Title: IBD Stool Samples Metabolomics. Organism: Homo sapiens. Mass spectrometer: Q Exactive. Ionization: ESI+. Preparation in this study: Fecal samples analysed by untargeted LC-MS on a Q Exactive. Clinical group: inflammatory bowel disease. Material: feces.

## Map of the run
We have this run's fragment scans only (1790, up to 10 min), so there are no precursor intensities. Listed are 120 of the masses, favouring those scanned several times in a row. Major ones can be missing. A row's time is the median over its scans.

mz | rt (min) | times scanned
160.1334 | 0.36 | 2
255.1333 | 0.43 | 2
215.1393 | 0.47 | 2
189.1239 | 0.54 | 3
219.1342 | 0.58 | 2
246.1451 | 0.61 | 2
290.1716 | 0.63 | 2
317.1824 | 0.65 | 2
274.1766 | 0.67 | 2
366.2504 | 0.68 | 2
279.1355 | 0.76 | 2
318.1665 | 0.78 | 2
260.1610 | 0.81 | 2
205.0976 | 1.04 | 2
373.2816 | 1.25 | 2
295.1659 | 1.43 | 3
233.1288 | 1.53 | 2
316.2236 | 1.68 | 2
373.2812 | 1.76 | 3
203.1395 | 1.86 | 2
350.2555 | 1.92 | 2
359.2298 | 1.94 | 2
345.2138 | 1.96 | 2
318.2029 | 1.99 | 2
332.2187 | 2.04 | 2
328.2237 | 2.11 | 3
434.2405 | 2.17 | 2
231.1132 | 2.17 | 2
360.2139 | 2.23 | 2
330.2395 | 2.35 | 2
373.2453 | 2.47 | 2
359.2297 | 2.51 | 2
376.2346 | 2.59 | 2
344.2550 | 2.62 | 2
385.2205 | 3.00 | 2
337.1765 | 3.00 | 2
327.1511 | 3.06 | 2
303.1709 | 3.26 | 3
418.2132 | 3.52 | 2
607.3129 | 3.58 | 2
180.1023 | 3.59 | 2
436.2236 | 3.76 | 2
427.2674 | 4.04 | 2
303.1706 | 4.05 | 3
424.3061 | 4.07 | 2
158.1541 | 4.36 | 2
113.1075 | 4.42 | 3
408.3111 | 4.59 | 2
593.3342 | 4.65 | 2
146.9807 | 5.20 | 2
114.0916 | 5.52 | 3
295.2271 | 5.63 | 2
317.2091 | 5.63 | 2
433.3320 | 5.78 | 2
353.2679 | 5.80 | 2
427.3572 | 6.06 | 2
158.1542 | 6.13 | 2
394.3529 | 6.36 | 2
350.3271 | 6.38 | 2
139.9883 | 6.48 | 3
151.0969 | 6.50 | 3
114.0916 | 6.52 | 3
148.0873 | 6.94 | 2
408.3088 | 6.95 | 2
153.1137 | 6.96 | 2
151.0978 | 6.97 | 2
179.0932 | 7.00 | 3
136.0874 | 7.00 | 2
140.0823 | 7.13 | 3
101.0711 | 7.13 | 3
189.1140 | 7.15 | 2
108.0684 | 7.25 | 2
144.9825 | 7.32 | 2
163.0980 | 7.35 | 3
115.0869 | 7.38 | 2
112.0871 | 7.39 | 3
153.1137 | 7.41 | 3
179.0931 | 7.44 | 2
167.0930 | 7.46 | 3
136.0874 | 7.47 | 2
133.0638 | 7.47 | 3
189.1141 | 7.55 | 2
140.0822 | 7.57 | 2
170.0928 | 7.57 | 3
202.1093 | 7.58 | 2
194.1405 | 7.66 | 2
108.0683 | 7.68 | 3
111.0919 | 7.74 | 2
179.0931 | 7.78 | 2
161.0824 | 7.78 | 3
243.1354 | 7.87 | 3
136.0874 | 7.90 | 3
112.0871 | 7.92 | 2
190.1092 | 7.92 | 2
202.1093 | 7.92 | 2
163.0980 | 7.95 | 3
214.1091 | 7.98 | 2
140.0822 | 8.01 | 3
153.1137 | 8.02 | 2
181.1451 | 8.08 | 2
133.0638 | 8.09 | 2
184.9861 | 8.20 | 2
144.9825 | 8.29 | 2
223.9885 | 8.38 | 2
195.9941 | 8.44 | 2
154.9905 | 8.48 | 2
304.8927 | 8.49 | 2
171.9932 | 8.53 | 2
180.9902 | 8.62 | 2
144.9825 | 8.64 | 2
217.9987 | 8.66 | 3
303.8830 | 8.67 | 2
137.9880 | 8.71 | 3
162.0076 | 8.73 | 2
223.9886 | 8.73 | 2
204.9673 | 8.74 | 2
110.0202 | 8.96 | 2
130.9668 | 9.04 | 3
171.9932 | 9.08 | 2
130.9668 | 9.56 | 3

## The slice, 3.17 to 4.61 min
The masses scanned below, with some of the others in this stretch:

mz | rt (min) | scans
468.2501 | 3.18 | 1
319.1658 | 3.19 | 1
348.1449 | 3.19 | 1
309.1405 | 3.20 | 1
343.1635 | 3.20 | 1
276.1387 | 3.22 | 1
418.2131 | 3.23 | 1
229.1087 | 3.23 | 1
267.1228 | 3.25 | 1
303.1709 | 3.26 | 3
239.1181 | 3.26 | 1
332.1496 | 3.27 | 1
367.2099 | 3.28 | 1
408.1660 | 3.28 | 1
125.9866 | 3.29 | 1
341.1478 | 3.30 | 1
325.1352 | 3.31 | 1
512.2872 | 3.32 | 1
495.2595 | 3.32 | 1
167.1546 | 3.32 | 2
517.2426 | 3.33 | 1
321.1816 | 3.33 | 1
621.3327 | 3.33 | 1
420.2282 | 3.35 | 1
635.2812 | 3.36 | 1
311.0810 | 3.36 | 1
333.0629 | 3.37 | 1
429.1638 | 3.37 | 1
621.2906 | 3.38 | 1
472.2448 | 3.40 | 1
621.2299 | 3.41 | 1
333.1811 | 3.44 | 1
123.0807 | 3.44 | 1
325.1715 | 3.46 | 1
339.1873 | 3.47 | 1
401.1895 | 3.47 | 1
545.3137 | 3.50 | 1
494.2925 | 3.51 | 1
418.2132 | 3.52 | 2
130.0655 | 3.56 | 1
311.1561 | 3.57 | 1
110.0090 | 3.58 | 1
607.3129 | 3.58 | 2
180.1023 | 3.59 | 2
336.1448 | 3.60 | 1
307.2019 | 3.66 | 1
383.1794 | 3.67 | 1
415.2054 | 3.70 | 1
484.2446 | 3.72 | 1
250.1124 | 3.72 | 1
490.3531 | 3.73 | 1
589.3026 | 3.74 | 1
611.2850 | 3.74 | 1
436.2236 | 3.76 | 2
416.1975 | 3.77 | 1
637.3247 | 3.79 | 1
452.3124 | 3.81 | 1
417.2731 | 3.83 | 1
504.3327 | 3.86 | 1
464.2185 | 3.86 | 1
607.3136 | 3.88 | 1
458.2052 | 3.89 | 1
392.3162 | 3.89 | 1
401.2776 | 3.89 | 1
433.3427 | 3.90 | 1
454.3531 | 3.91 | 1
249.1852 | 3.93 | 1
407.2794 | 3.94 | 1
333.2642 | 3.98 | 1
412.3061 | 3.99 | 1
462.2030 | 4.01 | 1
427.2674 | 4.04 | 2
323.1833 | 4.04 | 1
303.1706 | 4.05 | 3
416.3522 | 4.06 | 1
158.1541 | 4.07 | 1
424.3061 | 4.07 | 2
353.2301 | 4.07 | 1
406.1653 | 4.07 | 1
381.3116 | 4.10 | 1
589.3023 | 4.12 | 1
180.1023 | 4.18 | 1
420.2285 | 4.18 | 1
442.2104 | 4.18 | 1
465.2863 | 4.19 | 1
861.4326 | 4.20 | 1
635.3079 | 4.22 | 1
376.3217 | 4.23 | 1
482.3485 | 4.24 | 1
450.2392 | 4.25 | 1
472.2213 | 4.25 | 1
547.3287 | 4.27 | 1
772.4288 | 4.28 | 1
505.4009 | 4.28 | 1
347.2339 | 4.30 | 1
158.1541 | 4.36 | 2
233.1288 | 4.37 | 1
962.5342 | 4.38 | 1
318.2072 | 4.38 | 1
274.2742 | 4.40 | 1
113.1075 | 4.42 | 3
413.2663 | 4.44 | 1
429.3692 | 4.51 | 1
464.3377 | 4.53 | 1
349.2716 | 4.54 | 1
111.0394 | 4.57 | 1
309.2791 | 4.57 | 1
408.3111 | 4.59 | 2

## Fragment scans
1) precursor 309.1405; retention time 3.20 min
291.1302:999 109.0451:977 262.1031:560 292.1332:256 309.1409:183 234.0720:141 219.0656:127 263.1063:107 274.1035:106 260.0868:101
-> Assigned ions: 291.1302 C19H16FN2+, 262.1031 C18H13FN+, 234.0720 C16H9FN+, 109.0451 C7H6F+. C19H18FN2O+; most likely C19H17FN2O as [M+H]+. No structure assigned.
Possible structures (probability):
N#Cc1ccc2c(c1)COC2(CCCNCO)c1ccc(F)cc1 as [M+H-H2O]+: 11%
C=NCCCC1(c2ccc(F)cc2)OCc2cc(C#N)ccc21 as [M+H]+ (in silico): 7%
not listed: 82%

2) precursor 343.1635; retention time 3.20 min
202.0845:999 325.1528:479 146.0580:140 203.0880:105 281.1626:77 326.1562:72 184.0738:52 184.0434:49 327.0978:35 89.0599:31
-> Ion formula probably C17H24N2NaO4+. This scan alone may not settle the call.

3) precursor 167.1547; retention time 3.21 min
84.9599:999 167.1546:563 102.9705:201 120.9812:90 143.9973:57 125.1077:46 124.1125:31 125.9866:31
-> Ion formula probably C10H19N2+. This spectrum alone may not be enough to confirm it. Some main peaks are unassigned, so the spectrum may be mixed.

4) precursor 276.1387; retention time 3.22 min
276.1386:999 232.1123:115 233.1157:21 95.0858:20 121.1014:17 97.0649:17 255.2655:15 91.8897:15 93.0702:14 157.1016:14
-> Ion formula probably C19H18NO+.

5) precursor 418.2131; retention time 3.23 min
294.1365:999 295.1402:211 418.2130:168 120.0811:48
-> Ion formula probably C20H33N3NaO3S+. Another ion of the same compound would help confirm this.

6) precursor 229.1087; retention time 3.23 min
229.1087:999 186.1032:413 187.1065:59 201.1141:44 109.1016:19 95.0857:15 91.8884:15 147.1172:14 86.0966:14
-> C12H13N4O+; most likely C12H12N4O as [M+H]+. No structure assigned.
Possible structures for C12H12N4O [M+H]+ (probability):
CC1(C)CC2(C)OC(=N)C1(C#N)C2(C#N)C#N: 39%
not listed: 61%

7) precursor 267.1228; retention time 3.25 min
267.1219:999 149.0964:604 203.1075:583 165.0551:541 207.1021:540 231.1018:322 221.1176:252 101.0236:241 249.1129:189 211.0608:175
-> Fragment formulas: 203.1075 C13H15O2+, 165.0551 C9H9O3+, 149.0964 C10H13O+. Ion formula probably C14H19O5+.

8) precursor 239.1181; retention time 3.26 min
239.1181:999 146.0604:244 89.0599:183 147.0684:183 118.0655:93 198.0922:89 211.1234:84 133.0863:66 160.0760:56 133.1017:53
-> Likely calcium adduct ion: CaC9H19N4O+.

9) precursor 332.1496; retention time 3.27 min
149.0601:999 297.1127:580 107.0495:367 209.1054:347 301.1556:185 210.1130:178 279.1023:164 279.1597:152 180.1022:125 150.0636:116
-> Fragment formulas: 297.1127 C18H17O4+, 210.1130 C11H16NO3+, 149.0601 C9H9O2+, 107.0495 C7H7O+. Composition C18H22NO5+; not identified further.

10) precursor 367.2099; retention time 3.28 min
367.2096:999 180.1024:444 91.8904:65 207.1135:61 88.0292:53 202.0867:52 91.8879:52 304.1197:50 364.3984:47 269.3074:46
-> Ion formula probably C18H32NaO6+. This scan alone may not settle the call.

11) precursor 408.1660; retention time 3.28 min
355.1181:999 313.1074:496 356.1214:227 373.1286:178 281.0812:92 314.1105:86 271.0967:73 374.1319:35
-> [M+NH4]+ of C20H22O8; best candidate, uncertain: COc1cc(CCC(=O)O)cc(-c2cc(CCC(=O)O)cc(OC)c2O)c1O. Class: Phenylpropanoic acids.
Possible structures for C20H22O8 [M+NH4]+ (probability):
COc1cc(CCC(=O)O)cc(-c2cc(CCC(=O)O)cc(OC)c2O)c1O: 64%
not listed: 36%

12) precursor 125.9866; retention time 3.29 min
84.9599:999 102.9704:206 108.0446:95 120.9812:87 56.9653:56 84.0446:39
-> Likely calcium adduct ion: CaC3H4NO2+.

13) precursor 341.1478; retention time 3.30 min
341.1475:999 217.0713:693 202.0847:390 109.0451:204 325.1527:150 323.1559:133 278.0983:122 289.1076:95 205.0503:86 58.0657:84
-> Assigned ions: 205.0503 C11H9O4+, 202.0847 C10H13NNaO2+, 58.0657 C3H8N+. Ion formula probably C17H22N2NaO4+.

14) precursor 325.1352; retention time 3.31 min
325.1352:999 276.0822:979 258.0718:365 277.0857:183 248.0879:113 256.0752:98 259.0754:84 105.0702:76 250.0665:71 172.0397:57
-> Fragments: 276.0822 C18H11FNO+, 258.0718 C18H9FN+, 248.0879 C17H11FN+, 105.0702 C8H9+. [M+H]+ of C19H17FN2O2; best candidate, uncertain: CNCCCC1(c2ccc(F)cc2)OC(=O)c2cc(C#N)ccc21.
Possible structures for C19H17FN2O2 [M+H]+ (probability):
CNCCCC1(c2ccc(F)cc2)OC(=O)c2cc(C#N)ccc21: 53%
not listed: 47%

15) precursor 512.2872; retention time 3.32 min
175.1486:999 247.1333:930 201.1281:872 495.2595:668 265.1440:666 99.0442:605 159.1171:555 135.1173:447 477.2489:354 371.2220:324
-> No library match. Formula candidates: C26H42NO9+, score 0.31. Small ions: 159.1171 C12H15+, 135.1173 C10H15+, 99.0442 C5H7O2+.

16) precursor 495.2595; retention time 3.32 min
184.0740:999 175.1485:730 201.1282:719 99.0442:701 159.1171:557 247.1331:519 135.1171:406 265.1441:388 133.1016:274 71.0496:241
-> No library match. Formula: undetermined. Small ions: 159.1171 C12H15+, 135.1171 C10H15+, 133.1016 C10H13+, 99.0442 C5H7O2+, 71.0496 C4H7O+.

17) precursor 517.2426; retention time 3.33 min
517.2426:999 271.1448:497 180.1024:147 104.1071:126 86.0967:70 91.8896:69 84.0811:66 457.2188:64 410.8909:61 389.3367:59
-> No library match. Formula: undetermined. Small ions: 104.1071 C5H14NO+, 86.0967 C5H12N+, 84.0811 C5H10N+. Often a marker: 104.1071 (choline); isomers are possible.

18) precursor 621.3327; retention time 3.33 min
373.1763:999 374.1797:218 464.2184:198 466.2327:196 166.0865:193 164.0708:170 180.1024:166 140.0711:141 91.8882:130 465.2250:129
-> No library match. Formula: undetermined. Small ions: 140.0711 C7H10NO2+.

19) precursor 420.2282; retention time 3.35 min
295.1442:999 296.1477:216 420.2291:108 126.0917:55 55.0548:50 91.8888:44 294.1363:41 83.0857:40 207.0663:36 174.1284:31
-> Ion formula probably C25H30N3O3+.

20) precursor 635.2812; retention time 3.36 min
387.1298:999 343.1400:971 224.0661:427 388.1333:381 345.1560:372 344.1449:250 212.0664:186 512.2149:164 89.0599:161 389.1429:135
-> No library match. Formula: undetermined. Small ions: 89.0599 C4H9O2+. Often a marker: 89.0599 (polyethylene glycol unit); isomers are possible.

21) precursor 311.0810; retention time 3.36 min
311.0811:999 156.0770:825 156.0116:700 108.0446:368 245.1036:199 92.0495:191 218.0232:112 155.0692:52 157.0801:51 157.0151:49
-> Assigned ions: 245.1036 C12H13N4O2+, 156.0770 C6H10N3O2+, 156.0116 C6H6NO2S+, 108.0446 C6H6NO+. Neutral formula C12H14N4O4S ([M+H]+); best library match Sulfadimethoxine, SMILES COc1cc(NS(=O)(=O)c2ccc(N)cc2)nc(OC)n1. The isomer Sulfadoxine (COc1ncnc(NS(=O)(=O)c2ccc(N)cc2)c1OC) fits about as well. Compound class: Benzenoids / Benzene and substituted derivatives.

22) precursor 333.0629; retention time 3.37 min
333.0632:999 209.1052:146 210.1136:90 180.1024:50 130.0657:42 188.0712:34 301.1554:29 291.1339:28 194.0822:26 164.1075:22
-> Appears at about the same time as scan 21, and together they fit one molecule, C12H14N4O4S, as [M+H]+ there and [M+Na]+ here. So this ion is probably C12H14N4NaO4S+.

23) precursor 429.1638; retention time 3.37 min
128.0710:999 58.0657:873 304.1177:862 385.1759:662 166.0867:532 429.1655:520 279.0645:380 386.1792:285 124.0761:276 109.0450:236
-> Ion formula probably C20H26N2NaO7+. Another ion of the same compound would help confirm this.

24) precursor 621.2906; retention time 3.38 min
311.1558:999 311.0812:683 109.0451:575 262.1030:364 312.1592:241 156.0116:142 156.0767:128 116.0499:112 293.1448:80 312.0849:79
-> C33H41N4O8+; most likely C33H40N4O8 as [M+H]+. No structure assigned. This scan alone may not settle the call.

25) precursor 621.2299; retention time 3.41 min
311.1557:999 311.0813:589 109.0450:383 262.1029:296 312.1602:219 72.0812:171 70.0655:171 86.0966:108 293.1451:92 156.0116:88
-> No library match. Formula: undetermined. Small ions: 86.0966 C5H12N+, 72.0812 C4H10N+, 70.0655 C4H8N+. Often a marker: 70.0655 (proline immonium); isomers are possible.

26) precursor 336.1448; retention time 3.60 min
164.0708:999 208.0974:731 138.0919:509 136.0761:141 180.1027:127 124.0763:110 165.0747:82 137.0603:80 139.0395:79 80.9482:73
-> Composition C17H22NO6+; not identified further.

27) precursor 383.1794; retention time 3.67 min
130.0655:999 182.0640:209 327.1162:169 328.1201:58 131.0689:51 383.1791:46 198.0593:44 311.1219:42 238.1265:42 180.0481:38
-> C22H27N2O2S+; most likely C22H26N2O2S as [M+H]+. No structure assigned.

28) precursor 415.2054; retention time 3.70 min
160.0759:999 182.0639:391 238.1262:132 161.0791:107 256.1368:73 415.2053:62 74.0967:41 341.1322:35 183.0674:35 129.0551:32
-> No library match. Formula candidates: C23H31N2O3S+, score 0.65. The first would be C23H30N2O3S as [M+H]+.

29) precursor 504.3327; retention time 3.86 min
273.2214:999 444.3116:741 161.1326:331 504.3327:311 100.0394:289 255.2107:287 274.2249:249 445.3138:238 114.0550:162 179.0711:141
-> Composition C29H46NO6+; not identified further.

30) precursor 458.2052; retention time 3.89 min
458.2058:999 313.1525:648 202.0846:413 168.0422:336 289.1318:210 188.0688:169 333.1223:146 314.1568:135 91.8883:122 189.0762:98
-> Ion formula probably C25H29N3NaO4+. Another ion of the same compound would help confirm this.

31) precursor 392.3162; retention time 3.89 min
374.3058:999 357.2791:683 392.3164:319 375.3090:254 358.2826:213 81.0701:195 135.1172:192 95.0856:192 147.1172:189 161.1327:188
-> Composition C24H42NO3+; not identified further. Class: Steroids and steroid derivatives.

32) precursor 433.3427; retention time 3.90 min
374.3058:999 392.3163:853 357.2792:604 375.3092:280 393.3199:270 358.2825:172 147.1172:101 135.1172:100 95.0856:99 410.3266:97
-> Ion formula probably C26H45N2O3+. Another ion of the same compound would help confirm this.

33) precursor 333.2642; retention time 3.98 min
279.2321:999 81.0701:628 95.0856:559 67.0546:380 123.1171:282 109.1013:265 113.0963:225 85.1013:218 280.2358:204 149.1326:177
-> Fragments: 279.2321 C18H31O2+, 95.0856 C7H11+, 81.0701 C6H9+, 67.0546 C5H7+. C18H37O5+; most likely C18H36O5 as [M+H]+. No structure assigned. Class: Fatty Acyls.
Possible structures for C18H36O5 [M+H]+ (probability):
CCCCCC(O)C(O)CC(O)CCCCCCCCC(=O)O (in silico): 5%
9,10,13-trihydroxystearic acid, CCCCCC(O)CCC(O)C(O)CCCCCCCC(=O)O: 4%
9,12,13-trihydroxyoctadecanoic acid, CCCCCC(O)C(O)CCC(O)CCCCCCCC(=O)O (in silico): 3%
not listed: 88%

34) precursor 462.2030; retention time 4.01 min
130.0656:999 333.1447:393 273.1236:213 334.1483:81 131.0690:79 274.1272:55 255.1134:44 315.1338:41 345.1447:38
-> Composition C26H28N3O5+; not identified further.

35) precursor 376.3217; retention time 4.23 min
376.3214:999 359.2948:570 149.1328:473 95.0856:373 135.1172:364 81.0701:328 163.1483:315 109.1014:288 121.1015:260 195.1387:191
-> Composition C24H42NO2+; not identified further. Class: Steroids and steroid derivatives.

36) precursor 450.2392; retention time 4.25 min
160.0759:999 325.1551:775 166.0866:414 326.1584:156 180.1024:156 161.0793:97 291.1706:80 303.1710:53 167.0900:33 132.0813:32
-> Ion C26H32N3O4+; neutral C26H31N3O4, RDBE 13; structure open.

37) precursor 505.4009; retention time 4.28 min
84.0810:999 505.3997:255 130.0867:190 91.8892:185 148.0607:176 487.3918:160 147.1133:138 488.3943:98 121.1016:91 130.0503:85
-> C30H53N2O4+; most likely C30H52N2O4 as [M+H]+. No structure assigned. Class: Steroids and steroid derivatives.
Possible structures for C30H52N2O4 [M+H]+ (probability):
N-epsilon-Lithocholyllysine, CC(CCC(=O)NCCCCC(N)C(=O)O)C1CCC2C3CCC4CC(O)CCC4(C)C3CCC12C: 19%
CC(CCC(=O)NC(CCCCN)C(=O)O)C1CCC2C3CCC4CC(O)CCC4(C)C3CCC12C (in silico): 7%
not listed: 74%

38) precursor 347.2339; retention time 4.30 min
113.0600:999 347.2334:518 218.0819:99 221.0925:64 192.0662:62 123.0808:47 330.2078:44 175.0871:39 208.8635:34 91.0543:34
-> Peaks explained: 218.0819 C12H12NO3+, 113.0600 C6H9O2+. Composition C20H31N2O3+; not identified further.

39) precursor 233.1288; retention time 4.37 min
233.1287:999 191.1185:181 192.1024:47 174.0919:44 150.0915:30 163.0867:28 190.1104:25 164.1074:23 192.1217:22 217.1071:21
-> C13H17N2O2+; most likely C13H16N2O2 as [M+H]+. No structure assigned.

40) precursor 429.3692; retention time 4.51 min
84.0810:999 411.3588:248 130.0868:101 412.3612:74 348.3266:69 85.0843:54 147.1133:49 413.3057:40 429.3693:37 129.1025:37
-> Tentatively 6-amino-2-(12-hydroxyoctadecanoylamino)hexanoic acid, CCCCCCC(O)CCCCCCCCCCC(=O)NC(CCCCN)C(=O)O or a related isomer (C24H48N2O4, [M+H]+). Class: Carboxylic acids and derivatives.
Possible structures for C24H48N2O4 [M+H]+ (probability):
6-amino-2-(12-hydroxyoctadecanoylamino)hexanoic acid, CCCCCCC(O)CCCCCCCCCCC(=O)NC(CCCCN)C(=O)O: 26%
CCCCCCC(O)CCCCCCCCCCC(=O)NCCCCC(N)C(=O)O (in silico): 3%
not listed: 71%

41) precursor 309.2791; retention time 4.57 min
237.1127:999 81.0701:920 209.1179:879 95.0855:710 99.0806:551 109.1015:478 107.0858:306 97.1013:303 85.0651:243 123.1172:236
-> Assigned product ions: 99.0806 C6H11O+, 95.0855 C7H11+, 81.0701 C6H9+. Composition C20H37O2+; not identified further.

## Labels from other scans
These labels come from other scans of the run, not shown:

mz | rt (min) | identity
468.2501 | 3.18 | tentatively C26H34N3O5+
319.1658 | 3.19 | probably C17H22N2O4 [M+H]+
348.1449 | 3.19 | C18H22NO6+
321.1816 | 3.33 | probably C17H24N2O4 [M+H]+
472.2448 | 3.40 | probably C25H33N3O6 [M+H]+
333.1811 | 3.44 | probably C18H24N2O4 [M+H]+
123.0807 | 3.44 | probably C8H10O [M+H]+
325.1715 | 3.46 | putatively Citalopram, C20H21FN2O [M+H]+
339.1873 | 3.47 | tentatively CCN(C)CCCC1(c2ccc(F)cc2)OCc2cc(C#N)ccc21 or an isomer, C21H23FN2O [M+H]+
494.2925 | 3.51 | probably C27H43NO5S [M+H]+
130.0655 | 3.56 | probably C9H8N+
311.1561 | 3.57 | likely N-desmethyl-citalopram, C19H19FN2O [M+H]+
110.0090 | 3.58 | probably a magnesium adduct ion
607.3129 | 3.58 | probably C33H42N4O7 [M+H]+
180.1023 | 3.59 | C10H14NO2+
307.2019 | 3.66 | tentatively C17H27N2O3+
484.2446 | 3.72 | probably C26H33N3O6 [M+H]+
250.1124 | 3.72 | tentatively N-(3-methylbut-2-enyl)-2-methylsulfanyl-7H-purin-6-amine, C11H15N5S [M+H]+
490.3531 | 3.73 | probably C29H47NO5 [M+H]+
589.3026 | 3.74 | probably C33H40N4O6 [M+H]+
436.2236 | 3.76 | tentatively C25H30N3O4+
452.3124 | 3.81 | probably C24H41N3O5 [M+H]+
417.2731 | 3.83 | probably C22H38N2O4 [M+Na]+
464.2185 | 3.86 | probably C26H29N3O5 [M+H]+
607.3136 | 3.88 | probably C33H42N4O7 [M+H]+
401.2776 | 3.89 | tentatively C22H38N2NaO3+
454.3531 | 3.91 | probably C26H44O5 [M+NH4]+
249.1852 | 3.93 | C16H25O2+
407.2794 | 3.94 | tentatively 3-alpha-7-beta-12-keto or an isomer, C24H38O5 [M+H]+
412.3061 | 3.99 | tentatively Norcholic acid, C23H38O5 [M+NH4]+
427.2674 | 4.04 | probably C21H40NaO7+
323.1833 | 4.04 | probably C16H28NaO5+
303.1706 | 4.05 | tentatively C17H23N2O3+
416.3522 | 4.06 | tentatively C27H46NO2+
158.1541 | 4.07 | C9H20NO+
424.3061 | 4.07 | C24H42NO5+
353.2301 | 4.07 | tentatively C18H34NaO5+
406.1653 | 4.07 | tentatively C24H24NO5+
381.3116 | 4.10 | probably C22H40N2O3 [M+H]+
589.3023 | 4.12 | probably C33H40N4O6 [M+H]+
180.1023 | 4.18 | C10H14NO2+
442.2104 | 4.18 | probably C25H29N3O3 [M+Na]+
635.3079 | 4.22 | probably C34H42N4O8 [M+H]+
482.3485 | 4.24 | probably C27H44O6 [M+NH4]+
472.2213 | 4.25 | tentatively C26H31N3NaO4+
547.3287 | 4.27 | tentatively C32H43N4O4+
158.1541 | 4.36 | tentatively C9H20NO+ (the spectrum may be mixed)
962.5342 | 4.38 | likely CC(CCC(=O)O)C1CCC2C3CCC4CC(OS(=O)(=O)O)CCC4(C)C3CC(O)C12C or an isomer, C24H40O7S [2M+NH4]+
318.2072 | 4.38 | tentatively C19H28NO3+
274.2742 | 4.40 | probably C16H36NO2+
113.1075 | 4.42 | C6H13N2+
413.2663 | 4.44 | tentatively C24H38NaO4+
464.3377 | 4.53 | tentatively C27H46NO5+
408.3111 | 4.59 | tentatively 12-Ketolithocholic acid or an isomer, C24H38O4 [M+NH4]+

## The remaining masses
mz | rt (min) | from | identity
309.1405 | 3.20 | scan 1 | probably C19H17FN2O [M+H]+
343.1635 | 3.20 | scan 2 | tentatively C17H24N2NaO4+
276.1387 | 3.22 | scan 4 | tentatively C19H18NO+
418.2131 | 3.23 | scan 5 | tentatively C20H33N3NaO3S+
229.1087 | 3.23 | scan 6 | probably C12H12N4O [M+H]+
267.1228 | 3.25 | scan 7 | tentatively C14H19O5+
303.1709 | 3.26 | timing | probably [M+H-H2O]+ of the molecule that gives 321.1816 (C17H24N2O4)
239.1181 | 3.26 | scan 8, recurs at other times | probably a calcium adduct ion (perhaps background, or a peak's tail)
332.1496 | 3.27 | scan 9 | C18H22NO5+
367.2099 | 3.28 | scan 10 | tentatively C18H32NaO6+
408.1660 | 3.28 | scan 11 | tentatively COc1cc(CCC(=O)O)cc(-c2cc(CCC(=O)O)cc(OC)c2O)c1O, C20H22O8 [M+NH4]+
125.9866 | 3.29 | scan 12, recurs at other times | probably a calcium adduct ion (perhaps background, or a peak's tail)
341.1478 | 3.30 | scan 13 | tentatively C17H22N2NaO4+
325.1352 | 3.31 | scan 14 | tentatively CNCCCC1(c2ccc(F)cc2)OC(=O)c2cc(C#N)ccc21, C19H17FN2O2 [M+H]+
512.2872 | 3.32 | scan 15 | unknown
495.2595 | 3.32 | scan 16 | unknown
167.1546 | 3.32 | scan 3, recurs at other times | tentatively C10H19N2+ (the spectrum may be mixed) (perhaps background, or a peak's tail)
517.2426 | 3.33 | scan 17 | unknown
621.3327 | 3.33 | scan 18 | unknown
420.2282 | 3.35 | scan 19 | tentatively C25H30N3O3+
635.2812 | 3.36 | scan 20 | unknown
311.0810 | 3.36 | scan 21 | putatively Sulfadimethoxine or an isomer, C12H14N4O4S [M+H]+, often an added standard
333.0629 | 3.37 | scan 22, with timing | probably [M+Na]+ of the molecule that gives 311.0810 (putatively Sulfadimethoxine or an isomer), often an added standard
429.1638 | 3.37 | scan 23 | tentatively C20H26N2NaO7+
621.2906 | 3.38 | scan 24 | probably C33H40N4O8 [M+H]+
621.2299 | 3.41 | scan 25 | unknown
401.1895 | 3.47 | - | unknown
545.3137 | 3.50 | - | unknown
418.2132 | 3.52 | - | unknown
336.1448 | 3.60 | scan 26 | C17H22NO6+
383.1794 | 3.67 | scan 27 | probably C22H26N2O2S [M+H]+
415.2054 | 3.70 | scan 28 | unknown
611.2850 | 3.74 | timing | probably [M+Na]+ of the molecule that gives 589.3026 (C33H40N4O6)
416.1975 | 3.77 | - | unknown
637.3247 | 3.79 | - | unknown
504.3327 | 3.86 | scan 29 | C29H46NO6+
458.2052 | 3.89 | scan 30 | tentatively C25H29N3NaO4+
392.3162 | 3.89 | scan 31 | C24H42NO3+
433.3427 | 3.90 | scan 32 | tentatively C26H45N2O3+
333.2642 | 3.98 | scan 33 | probably C18H36O5 [M+H]+
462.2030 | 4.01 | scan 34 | C26H28N3O5+
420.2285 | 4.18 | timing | probably [M+H]+ of the molecule that gives 442.2104 (C25H29N3O3)
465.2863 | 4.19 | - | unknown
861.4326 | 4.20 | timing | probably [2M+Na]+ of the molecule that gives 442.2104 (C25H29N3O3)
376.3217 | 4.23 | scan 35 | C24H42NO2+
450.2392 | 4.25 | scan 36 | C26H32N3O4+
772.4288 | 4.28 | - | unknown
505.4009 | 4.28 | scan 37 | probably C30H52N2O4 [M+H]+
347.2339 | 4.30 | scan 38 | C20H31N2O3+
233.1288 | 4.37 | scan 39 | probably C13H16N2O2 [M+H]+
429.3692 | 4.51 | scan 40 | tentatively 6-amino-2-(12-hydroxyoctadecanoylamino)hexanoic acid or an isomer, C24H48N2O4 [M+H]+
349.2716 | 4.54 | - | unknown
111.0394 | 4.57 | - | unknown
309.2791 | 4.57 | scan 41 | C20H37O2+

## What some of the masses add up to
- At 3.33 min, 2 masses probably come from one molecule, C17H24N2O4: 321.1816 [M+H]+ and 303.1709 [M+H-H2O]+.
- At 3.36 min, 2 masses probably come from one molecule, putatively Sulfadimethoxine or an isomer (C12H14N4O4S), often an added standard: 311.0810 [M+H]+ and 333.0629 [M+Na]+.
- At 3.74 min, 2 masses probably come from one molecule, C33H40N4O6: 589.3026 [M+H]+ and 611.2850 [M+Na]+.
- At 4.18 min, 3 masses probably come from one molecule, C25H29N3O3: 442.2104 [M+Na]+, 420.2285 [M+H]+ and 861.4326 [2M+Na]+.